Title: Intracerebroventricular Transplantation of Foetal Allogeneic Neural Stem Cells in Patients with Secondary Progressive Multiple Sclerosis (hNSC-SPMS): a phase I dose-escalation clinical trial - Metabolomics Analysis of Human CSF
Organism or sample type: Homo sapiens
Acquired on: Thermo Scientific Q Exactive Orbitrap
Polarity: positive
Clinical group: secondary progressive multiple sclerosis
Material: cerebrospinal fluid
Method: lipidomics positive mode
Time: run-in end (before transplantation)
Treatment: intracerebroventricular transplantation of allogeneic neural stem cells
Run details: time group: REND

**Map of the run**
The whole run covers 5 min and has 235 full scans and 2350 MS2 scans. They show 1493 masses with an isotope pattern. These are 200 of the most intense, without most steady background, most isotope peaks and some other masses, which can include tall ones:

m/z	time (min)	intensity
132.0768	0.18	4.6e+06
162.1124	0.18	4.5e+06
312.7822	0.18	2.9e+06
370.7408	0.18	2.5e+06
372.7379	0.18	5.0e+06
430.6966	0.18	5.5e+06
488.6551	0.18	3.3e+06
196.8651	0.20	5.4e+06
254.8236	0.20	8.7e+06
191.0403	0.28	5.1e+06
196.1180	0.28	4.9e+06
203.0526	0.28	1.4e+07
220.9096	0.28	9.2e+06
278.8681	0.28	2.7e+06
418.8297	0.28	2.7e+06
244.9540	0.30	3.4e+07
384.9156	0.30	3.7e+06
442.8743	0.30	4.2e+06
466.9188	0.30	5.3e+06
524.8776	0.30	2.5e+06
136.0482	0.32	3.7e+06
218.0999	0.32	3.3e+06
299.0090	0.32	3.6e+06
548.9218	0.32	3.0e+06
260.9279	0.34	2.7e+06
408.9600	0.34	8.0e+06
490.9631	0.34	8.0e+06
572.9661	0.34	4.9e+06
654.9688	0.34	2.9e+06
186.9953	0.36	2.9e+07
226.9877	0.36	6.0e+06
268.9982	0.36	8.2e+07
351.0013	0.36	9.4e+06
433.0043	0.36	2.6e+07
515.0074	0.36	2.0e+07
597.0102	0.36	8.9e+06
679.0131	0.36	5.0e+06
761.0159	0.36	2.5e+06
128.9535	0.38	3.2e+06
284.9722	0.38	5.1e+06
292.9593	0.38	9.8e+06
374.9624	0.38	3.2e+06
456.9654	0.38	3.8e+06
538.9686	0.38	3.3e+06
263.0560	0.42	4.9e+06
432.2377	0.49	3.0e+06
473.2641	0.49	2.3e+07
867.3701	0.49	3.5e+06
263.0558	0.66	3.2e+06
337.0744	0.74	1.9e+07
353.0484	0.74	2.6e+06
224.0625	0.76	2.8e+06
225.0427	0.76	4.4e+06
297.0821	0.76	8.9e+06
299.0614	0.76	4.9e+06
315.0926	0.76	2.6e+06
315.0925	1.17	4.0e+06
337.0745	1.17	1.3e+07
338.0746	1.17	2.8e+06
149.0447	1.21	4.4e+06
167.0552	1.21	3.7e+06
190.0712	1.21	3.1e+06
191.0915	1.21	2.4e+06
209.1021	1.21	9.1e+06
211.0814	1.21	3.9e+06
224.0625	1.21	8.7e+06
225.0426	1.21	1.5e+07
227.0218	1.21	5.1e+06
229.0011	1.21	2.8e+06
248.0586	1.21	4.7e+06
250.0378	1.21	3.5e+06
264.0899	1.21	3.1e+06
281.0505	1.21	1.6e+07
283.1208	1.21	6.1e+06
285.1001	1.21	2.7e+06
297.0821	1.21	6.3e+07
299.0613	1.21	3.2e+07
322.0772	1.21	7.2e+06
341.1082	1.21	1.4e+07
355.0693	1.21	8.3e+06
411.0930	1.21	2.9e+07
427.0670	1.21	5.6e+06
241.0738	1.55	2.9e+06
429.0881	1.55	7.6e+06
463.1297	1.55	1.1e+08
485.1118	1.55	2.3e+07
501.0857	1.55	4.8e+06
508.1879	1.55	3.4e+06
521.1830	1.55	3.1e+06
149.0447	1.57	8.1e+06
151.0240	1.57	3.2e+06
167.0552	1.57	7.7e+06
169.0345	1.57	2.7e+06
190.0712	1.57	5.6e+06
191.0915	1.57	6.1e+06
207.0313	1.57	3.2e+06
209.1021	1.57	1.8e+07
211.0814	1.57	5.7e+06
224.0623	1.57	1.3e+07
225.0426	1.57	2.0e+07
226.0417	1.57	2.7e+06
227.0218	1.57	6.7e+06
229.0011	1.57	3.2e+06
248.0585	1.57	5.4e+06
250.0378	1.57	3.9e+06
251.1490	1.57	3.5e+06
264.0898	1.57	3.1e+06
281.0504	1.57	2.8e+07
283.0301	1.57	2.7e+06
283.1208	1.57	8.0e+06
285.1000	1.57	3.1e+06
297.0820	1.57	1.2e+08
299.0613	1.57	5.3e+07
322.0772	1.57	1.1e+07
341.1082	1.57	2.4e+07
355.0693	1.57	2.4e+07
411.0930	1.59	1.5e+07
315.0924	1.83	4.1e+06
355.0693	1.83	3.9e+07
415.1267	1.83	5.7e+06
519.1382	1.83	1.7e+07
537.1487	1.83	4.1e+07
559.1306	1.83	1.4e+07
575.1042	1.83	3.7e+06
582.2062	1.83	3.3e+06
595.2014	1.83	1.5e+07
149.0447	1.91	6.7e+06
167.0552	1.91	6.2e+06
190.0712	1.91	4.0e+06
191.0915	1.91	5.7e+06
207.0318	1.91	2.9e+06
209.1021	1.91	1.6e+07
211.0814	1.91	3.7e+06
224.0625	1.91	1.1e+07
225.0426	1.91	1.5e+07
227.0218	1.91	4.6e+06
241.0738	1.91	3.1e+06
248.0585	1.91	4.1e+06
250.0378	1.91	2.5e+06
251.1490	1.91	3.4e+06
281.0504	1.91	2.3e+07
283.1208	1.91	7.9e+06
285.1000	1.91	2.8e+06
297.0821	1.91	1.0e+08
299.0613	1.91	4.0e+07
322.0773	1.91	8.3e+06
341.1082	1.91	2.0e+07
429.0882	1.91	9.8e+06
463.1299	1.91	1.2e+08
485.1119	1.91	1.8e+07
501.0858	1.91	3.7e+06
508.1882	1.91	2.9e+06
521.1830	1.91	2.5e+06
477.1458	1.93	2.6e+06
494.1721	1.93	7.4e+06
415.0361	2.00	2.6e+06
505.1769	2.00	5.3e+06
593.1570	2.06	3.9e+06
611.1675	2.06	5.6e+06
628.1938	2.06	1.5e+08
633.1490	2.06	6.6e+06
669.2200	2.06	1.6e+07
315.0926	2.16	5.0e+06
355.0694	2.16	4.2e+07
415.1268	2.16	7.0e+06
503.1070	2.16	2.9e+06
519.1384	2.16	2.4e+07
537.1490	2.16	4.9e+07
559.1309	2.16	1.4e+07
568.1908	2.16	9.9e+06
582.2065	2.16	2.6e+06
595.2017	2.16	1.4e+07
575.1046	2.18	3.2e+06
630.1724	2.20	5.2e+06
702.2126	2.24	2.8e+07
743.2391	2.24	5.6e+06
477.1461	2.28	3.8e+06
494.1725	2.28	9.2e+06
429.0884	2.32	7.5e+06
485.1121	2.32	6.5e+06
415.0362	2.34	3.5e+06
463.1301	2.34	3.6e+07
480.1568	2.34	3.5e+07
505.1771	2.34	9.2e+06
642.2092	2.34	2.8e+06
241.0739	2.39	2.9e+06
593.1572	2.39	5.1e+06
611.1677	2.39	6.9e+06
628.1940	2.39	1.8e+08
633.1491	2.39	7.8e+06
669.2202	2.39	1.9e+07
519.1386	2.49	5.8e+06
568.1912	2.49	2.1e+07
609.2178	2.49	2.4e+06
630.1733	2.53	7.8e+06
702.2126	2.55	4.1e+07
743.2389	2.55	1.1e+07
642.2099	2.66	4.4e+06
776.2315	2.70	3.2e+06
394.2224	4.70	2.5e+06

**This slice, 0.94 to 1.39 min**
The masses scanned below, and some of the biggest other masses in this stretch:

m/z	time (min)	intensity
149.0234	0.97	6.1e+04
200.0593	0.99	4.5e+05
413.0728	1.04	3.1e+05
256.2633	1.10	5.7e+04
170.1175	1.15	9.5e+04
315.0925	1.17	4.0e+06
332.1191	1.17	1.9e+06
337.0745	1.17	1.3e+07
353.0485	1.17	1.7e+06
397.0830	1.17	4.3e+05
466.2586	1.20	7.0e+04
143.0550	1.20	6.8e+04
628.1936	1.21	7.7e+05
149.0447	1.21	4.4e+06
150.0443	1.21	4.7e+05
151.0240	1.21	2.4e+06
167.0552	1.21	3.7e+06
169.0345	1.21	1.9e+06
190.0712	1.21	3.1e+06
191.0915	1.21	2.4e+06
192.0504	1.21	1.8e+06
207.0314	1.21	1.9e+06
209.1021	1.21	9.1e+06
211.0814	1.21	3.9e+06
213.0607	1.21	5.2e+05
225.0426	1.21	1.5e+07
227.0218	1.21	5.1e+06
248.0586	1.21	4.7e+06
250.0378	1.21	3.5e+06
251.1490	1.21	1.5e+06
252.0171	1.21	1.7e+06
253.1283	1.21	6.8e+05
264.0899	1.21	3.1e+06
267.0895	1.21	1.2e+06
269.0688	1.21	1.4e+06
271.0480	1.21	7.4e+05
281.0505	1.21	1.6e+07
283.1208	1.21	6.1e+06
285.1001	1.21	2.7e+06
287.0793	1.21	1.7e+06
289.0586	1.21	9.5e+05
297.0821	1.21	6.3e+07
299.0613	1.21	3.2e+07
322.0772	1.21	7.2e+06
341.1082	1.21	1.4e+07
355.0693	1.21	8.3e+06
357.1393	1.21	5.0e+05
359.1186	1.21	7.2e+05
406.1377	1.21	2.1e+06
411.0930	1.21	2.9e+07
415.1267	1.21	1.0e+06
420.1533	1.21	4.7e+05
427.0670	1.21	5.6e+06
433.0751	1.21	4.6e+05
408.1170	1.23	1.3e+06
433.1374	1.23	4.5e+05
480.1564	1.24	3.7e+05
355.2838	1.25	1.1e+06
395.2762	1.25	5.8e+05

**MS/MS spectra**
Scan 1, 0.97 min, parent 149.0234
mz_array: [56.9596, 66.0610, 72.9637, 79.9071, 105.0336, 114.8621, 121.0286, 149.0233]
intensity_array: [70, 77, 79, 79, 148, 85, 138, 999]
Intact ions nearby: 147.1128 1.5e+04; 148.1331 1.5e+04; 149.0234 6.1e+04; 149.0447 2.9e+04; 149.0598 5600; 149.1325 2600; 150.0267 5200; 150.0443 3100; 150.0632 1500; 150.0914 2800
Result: Ion formula C8H5O3+; adduct and structure open.

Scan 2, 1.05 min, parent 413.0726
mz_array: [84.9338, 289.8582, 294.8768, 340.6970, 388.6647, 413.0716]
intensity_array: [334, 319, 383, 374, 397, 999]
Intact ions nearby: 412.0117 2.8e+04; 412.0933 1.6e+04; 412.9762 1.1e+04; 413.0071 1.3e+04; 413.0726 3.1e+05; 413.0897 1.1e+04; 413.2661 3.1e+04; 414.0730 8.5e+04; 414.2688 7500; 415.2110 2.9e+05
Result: Likely inorganic or metal-containing ion.

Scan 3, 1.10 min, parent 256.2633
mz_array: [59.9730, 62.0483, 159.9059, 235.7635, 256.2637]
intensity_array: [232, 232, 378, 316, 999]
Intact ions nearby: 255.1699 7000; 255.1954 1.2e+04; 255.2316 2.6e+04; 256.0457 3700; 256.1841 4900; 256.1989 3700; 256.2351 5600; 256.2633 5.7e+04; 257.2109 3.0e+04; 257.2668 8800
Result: Best ion formula, uncertain: C16H34NO+. Much of the strong signal is not assigned to this ion.

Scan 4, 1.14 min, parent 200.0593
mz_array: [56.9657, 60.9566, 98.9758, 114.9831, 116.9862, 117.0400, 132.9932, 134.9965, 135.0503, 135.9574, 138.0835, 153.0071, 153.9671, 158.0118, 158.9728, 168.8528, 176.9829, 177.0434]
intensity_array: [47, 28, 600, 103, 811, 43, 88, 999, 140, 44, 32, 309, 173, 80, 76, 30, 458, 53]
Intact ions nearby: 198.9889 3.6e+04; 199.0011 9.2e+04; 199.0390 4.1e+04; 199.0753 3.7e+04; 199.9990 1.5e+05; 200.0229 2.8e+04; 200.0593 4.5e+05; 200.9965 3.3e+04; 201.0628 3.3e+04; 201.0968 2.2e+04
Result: Probably not a sample metabolite as such: calcium adduct ion, CaC8H13N2Na+.

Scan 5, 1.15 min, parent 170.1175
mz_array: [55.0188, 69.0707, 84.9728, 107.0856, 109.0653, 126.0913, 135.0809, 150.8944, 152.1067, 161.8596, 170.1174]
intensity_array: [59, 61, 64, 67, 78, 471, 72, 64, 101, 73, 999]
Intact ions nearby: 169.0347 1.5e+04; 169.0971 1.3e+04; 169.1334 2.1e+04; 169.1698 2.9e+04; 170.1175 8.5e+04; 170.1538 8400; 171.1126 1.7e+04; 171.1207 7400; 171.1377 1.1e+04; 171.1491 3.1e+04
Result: Ion formula C9H16NO2+; adduct and structure open.
Peak formulas, by exact mass: 170.1174: C9H16NO2+ precursor; 152.1067: C9H14NO+ (loss of H2O); 135.0809: C9H11O+ (loss of H2O + NH3); 126.0913: C7H12NO+ (loss of C2H4O); 109.0653: C7H9O+ (loss of C2H7NO); 107.0856: C8H11+ (loss of CH5NO2); 69.0707: C5H9+; 55.0188: C3H3O+

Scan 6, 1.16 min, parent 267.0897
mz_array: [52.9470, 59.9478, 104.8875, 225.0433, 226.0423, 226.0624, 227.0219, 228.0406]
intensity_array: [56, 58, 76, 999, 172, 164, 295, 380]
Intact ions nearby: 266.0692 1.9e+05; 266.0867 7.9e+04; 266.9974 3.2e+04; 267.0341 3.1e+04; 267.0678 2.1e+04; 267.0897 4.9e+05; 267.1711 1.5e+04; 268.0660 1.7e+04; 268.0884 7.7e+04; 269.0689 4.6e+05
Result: Likely siloxane background ion.

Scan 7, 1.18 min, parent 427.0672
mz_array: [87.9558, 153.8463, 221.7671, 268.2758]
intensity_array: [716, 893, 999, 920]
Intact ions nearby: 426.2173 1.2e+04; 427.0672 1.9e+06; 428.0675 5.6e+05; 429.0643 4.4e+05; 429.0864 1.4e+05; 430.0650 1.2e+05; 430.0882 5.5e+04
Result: Likely inorganic or metal-containing ion.

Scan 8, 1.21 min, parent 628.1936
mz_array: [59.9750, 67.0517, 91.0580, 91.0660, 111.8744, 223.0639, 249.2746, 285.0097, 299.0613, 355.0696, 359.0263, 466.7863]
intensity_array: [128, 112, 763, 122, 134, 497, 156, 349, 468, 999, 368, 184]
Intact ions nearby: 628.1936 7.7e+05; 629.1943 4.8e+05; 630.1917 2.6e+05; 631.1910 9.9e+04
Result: Likely siloxane background ion.

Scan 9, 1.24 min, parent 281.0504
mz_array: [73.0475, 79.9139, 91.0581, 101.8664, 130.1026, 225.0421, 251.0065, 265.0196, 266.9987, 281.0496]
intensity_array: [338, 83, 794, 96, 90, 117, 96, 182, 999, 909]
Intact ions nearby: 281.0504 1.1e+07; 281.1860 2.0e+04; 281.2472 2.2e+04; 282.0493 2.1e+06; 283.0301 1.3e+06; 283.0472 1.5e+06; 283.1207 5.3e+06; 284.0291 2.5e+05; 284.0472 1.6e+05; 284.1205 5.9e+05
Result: Likely siloxane background ion.

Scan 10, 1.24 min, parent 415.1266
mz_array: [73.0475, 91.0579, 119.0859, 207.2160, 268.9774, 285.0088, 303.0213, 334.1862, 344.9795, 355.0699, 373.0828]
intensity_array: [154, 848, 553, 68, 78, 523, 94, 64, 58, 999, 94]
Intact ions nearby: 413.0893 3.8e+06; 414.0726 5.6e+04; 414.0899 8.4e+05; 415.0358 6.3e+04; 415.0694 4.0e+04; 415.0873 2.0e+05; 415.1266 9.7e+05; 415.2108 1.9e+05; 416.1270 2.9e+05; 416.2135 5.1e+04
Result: Likely siloxane background ion.

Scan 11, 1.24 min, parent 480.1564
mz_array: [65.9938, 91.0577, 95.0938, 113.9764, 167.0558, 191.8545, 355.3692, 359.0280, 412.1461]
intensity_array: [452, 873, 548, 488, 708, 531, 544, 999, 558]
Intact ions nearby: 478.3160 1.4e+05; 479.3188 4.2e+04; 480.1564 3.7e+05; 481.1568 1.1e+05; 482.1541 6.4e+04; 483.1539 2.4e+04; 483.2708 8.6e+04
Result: Likely siloxane background ion.

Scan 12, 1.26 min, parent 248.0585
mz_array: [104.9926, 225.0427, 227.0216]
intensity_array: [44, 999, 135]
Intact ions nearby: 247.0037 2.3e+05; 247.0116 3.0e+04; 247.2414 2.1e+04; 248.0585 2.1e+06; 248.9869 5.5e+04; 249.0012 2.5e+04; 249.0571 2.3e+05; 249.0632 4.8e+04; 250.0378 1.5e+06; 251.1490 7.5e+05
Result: Likely siloxane background ion.

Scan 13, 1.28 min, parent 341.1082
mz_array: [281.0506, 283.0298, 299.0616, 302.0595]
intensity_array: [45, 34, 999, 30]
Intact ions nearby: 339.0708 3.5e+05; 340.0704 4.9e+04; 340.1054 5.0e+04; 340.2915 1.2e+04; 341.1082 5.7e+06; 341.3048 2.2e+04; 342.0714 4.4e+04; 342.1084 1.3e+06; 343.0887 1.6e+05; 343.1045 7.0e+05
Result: Likely siloxane background ion.

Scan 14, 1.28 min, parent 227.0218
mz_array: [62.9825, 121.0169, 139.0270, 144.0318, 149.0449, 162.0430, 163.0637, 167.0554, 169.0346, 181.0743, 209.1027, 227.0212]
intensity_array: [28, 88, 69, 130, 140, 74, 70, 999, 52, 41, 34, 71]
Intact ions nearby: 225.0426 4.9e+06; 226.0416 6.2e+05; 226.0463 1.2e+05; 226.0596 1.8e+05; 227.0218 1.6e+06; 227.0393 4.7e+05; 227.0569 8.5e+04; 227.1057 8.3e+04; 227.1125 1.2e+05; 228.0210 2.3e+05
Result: Likely siloxane background ion.

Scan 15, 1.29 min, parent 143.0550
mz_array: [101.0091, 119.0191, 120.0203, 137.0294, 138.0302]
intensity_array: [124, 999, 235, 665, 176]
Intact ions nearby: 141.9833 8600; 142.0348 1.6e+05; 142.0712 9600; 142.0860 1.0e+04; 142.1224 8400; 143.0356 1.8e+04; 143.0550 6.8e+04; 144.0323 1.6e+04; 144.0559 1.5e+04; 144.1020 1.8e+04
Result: Probably not a sample metabolite as such: magnesium adduct ion, MgC5H11O3+.

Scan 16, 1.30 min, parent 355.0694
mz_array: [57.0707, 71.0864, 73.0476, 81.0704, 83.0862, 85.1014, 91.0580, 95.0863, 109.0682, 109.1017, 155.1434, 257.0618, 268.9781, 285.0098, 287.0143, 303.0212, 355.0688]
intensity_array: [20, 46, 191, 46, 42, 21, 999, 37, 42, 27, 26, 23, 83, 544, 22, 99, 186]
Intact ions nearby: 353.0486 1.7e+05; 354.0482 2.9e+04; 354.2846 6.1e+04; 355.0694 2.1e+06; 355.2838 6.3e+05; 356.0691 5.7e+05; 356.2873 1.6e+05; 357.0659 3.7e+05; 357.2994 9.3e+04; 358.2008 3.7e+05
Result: Likely siloxane background ion.

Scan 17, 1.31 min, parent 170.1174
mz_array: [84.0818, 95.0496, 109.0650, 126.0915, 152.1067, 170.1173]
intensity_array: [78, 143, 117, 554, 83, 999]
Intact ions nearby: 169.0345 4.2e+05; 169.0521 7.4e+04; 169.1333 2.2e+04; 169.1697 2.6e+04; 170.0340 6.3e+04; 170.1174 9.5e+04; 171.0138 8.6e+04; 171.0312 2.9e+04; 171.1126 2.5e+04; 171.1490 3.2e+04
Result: Ion formula C9H16NO2+; adduct and structure open.
Peak formulas, by exact mass: 170.1173: C9H16NO2+ precursor; 152.1067: C9H14NO+ (loss of H2O); 126.0915: C7H12NO+ (loss of C2H4O); 109.0650: C7H9O+ (loss of C2H7NO); 95.0496: C6H7O+ (loss of C3H9NO); 84.0818: C5H10N+ (loss of C4H6O2)

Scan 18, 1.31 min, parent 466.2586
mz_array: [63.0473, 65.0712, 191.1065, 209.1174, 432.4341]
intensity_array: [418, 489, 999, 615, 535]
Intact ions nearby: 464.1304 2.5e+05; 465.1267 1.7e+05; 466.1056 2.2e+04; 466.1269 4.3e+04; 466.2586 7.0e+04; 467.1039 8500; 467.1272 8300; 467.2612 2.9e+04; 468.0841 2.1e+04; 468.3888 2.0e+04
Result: Best ion formula, uncertain: C28H36NO5+.
Peak formulas, by exact mass: 209.1174: C12H17O3+; 191.1065: C12H15O2+

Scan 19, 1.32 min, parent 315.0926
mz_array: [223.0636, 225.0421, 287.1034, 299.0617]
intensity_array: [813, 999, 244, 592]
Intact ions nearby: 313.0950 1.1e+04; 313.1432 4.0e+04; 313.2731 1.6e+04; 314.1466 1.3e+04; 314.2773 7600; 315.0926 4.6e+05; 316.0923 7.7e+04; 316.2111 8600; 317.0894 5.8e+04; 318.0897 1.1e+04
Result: Likely siloxane background ion.

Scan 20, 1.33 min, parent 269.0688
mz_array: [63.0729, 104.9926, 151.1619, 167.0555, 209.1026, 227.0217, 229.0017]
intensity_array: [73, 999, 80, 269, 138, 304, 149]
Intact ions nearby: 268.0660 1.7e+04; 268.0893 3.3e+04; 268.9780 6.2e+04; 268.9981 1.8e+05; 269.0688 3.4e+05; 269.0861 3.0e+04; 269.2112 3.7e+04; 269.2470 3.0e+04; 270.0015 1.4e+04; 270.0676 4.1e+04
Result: Mass differences fit C3H6 to 227.0217. Candidate ion formulas, none certain: C11H14N2O4P+ 0.17. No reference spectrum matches. The spectrum may be mixed.

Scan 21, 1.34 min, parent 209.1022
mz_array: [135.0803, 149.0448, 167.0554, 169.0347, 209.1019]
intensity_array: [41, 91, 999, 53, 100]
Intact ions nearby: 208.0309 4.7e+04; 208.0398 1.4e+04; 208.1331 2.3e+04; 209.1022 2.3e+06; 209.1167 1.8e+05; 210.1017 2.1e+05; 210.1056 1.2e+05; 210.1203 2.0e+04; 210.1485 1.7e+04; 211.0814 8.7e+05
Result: Best ion formula, uncertain: C8H17O6+.
Ranked candidates for C8H16O6 [M+H]+: propan-2-yl (2S,3R,4R)-2,3,4,5-tetrahydroxypentanoate, CC(C)OC(=O)C(O)C(O)C(O)CO 0.19; other 0.81
Peak formulas, by exact mass: 209.1019: C8H17O6+ precursor; 167.0554: C5H11O6+ (loss of C3H6); 149.0448: C5H9O5+ (loss of C3H8O)

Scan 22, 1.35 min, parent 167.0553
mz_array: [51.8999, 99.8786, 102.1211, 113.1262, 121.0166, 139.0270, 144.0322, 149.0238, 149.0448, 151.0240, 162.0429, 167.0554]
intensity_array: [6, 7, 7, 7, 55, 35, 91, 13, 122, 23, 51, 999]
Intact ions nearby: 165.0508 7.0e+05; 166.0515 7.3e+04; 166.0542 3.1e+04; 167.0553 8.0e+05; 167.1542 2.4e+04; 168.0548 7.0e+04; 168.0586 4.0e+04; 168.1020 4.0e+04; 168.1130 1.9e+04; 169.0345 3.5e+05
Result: Appears at about the same time as scan 21, which has this ion among its fragments, so it may be a piece broken off in the ion source. Going by this scan only: Tentatively Xylonic acid, O=C(O)C(O)C(O)C(O)CO (C5H10O6, [M+H]+).

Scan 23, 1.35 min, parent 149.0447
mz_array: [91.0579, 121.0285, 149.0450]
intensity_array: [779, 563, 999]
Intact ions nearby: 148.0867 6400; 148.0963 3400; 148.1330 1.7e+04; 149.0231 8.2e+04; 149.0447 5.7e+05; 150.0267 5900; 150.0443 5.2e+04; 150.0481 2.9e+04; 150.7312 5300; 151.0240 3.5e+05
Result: Comes out with scan 22, whose fragments include this mass, so it may be a piece broken off in the ion source. From this scan alone: Ion formula C5H9O5+; adduct and structure open. Another ion of the same compound would help confirm this.

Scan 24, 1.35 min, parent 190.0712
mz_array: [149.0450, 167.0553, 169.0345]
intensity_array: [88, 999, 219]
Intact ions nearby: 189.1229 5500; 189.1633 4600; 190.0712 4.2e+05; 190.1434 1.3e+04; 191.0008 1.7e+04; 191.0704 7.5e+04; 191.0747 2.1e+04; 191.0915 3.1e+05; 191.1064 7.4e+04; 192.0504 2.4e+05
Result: Likely siloxane background ion.

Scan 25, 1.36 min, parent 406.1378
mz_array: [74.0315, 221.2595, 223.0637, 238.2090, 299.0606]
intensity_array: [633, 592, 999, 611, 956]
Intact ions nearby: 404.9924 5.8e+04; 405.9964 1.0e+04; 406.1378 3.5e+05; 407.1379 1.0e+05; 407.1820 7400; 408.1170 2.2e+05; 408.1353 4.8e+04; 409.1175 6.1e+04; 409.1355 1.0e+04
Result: Likely siloxane background ion. This scan alone may not settle the call.

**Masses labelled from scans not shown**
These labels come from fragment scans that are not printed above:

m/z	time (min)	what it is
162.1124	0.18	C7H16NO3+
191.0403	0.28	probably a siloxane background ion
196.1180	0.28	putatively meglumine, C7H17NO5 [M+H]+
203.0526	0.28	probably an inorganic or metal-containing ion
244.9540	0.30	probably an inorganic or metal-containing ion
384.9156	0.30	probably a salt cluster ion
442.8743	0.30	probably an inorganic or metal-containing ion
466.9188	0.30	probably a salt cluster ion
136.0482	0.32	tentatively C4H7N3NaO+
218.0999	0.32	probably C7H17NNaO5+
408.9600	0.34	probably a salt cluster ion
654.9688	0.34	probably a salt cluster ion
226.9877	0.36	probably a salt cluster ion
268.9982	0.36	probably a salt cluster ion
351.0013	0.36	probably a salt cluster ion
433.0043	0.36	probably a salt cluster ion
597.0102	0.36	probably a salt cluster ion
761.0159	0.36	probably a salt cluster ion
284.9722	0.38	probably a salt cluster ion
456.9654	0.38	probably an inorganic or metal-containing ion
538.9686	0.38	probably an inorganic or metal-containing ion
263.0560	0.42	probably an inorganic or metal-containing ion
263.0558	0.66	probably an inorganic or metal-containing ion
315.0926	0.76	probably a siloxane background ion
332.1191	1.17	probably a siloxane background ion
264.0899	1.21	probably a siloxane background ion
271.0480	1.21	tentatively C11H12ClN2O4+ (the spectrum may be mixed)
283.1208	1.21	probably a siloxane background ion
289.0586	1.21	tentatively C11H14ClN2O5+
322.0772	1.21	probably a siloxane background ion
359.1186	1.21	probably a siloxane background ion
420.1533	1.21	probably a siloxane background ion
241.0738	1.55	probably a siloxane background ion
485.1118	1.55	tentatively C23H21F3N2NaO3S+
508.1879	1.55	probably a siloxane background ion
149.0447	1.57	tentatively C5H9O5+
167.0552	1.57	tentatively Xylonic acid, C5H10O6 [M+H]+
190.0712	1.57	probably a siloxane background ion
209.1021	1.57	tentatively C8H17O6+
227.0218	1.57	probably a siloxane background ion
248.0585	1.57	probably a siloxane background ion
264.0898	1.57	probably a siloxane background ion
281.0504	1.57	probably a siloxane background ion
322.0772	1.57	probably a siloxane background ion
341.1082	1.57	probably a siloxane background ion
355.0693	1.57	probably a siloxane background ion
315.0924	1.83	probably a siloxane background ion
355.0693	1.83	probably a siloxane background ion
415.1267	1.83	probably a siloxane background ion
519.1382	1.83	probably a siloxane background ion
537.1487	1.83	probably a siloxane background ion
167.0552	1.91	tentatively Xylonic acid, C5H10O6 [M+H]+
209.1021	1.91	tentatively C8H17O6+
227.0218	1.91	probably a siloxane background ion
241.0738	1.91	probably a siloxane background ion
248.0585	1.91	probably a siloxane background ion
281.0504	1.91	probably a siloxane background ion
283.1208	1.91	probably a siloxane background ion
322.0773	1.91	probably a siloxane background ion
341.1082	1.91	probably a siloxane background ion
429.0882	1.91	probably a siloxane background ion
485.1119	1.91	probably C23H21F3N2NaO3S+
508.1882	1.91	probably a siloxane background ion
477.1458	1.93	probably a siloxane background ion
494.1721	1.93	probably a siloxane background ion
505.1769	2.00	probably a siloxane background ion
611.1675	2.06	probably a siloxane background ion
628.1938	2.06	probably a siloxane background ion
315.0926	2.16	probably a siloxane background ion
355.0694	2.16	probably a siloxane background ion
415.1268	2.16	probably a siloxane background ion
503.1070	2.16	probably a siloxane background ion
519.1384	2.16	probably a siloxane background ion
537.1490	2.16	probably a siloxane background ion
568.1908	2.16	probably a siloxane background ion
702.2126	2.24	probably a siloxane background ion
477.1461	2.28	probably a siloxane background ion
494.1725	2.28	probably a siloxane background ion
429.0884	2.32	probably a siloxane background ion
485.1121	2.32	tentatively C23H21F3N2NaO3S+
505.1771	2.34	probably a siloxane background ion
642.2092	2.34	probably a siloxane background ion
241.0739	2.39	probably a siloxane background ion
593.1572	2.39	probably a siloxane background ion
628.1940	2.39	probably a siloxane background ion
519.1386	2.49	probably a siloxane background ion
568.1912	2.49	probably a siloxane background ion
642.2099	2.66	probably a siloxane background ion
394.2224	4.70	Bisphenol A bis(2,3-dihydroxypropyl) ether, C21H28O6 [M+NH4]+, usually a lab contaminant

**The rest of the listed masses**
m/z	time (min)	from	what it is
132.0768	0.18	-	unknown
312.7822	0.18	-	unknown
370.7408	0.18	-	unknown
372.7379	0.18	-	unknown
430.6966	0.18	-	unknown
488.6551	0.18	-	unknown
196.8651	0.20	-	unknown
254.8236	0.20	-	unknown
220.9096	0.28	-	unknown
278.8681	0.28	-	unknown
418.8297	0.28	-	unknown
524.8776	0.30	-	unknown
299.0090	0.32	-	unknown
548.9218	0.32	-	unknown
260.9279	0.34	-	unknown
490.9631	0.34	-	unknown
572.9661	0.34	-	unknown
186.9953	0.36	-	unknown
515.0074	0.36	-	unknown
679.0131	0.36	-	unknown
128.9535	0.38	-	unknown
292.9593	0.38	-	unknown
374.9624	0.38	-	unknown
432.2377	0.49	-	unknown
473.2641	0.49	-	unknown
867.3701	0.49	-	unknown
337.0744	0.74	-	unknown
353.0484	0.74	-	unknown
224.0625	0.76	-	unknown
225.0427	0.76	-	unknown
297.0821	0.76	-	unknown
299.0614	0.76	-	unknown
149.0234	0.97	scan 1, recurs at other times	probably C8H5O3+ (perhaps background, or a peak's tail)
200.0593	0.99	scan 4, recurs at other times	probably a calcium adduct ion (perhaps background, or a peak's tail)
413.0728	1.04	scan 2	probably an inorganic or metal-containing ion
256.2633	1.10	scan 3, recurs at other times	tentatively C16H34NO+ (the spectrum may be mixed) (perhaps background, or a peak's tail)
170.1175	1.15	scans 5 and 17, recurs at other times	C9H16NO2+ (perhaps background, or a peak's tail)
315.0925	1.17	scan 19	probably a siloxane background ion
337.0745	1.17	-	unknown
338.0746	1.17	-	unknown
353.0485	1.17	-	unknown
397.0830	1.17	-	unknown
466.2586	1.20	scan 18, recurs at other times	tentatively C28H36NO5+ (perhaps background, or a peak's tail)
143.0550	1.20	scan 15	probably a magnesium adduct ion
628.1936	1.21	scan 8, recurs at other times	probably a siloxane background ion (perhaps background, or a peak's tail)
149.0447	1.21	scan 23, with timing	C5H9O5+, probably an in-source fragment of the molecule that gives 167.0552 (tentatively Xylonic acid)
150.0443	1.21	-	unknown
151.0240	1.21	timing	probably an in-source fragment of the molecule that gives 167.0552 (tentatively Xylonic acid)
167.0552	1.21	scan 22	tentatively Xylonic acid, C5H10O6 [M+H]+
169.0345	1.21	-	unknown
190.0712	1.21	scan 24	probably a siloxane background ion
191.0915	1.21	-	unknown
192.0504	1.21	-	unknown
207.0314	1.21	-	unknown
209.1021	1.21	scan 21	tentatively C8H17O6+
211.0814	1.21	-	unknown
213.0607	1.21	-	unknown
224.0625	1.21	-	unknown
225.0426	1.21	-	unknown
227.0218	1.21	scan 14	probably a siloxane background ion
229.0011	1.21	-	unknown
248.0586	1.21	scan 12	probably a siloxane background ion
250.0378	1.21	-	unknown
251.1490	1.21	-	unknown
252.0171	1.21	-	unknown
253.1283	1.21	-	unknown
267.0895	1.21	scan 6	probably a siloxane background ion
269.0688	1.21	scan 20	unknown
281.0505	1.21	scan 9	probably a siloxane background ion
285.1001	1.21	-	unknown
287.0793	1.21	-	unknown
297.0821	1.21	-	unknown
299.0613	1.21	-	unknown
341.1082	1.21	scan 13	probably a siloxane background ion
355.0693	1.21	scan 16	probably a siloxane background ion
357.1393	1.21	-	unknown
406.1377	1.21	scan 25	probably a siloxane background ion
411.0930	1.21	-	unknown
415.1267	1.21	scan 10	probably a siloxane background ion
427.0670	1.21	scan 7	probably an inorganic or metal-containing ion
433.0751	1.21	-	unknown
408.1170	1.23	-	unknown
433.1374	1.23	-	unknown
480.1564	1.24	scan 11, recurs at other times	probably a siloxane background ion (perhaps background, or a peak's tail)
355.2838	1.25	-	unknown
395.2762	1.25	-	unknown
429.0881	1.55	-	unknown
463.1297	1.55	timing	probably [M+H]+ of the molecule that gives 485.1118 (tentatively C23H21F3N2O3S)
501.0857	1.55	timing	probably [M+K]+ of the molecule that gives 485.1118 (tentatively C23H21F3N2O3S)
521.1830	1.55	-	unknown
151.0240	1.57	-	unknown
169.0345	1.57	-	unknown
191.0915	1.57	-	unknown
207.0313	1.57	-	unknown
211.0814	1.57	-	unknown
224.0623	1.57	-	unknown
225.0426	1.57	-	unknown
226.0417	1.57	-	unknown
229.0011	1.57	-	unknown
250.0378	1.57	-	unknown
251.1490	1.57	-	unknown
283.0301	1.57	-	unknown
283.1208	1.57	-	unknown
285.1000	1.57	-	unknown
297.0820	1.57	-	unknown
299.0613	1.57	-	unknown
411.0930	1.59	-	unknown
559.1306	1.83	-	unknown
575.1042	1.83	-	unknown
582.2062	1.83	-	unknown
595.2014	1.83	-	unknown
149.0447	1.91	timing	probably [M+H-H2O]+ of the molecule that gives 167.0552 (tentatively Xylonic acid)
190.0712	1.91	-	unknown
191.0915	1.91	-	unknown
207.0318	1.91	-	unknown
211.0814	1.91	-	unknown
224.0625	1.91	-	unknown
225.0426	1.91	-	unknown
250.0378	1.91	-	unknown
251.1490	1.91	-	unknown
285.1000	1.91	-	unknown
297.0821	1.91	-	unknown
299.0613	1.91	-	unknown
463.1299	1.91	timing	probably [M+H]+ of the molecule that gives 485.1119 (C23H21F3N2O3S)
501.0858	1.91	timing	probably [M+K]+ of the molecule that gives 485.1119 (C23H21F3N2O3S)
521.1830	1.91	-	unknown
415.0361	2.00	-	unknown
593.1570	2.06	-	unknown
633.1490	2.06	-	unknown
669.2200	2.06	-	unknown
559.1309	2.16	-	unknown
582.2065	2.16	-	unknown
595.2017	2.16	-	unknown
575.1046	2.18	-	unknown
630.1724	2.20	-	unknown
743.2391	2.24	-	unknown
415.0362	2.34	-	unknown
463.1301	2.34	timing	probably [M+H]+ of the molecule that gives 485.1121 (tentatively C23H21F3N2O3S)
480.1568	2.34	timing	probably [M+NH4]+ of the molecule that gives 485.1121 (tentatively C23H21F3N2O3S)
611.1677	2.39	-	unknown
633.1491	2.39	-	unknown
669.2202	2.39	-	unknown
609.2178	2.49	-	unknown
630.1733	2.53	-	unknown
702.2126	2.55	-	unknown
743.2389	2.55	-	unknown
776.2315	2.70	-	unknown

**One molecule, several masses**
- At 1.21 min, 3 masses probably come from one molecule, tentatively Xylonic acid (C5H10O6): 167.0552 [M+H]+, 149.0447 fragment and 151.0240 fragment.
- At 1.55 min, 3 masses probably come from one molecule, C23H21F3N2O3S: 485.1118 [M+Na]+, 463.1297 [M+H]+ and 501.0857 [M+K]+.
- At 1.91 min, 2 masses probably come from one molecule, tentatively Xylonic acid (C5H10O6): 167.0552 [M+H]+ and 149.0447 [M+H-H2O]+.
- At 1.91 min, 3 masses probably come from one molecule, C23H21F3N2O3S: 485.1119 [M+Na]+, 463.1299 [M+H]+ and 501.0858 [M+K]+.
- At 2.32 min, 3 masses probably come from one molecule, C23H21F3N2O3S: 485.1121 [M+Na]+, 463.1301 [M+H]+ and 480.1568 [M+NH4]+.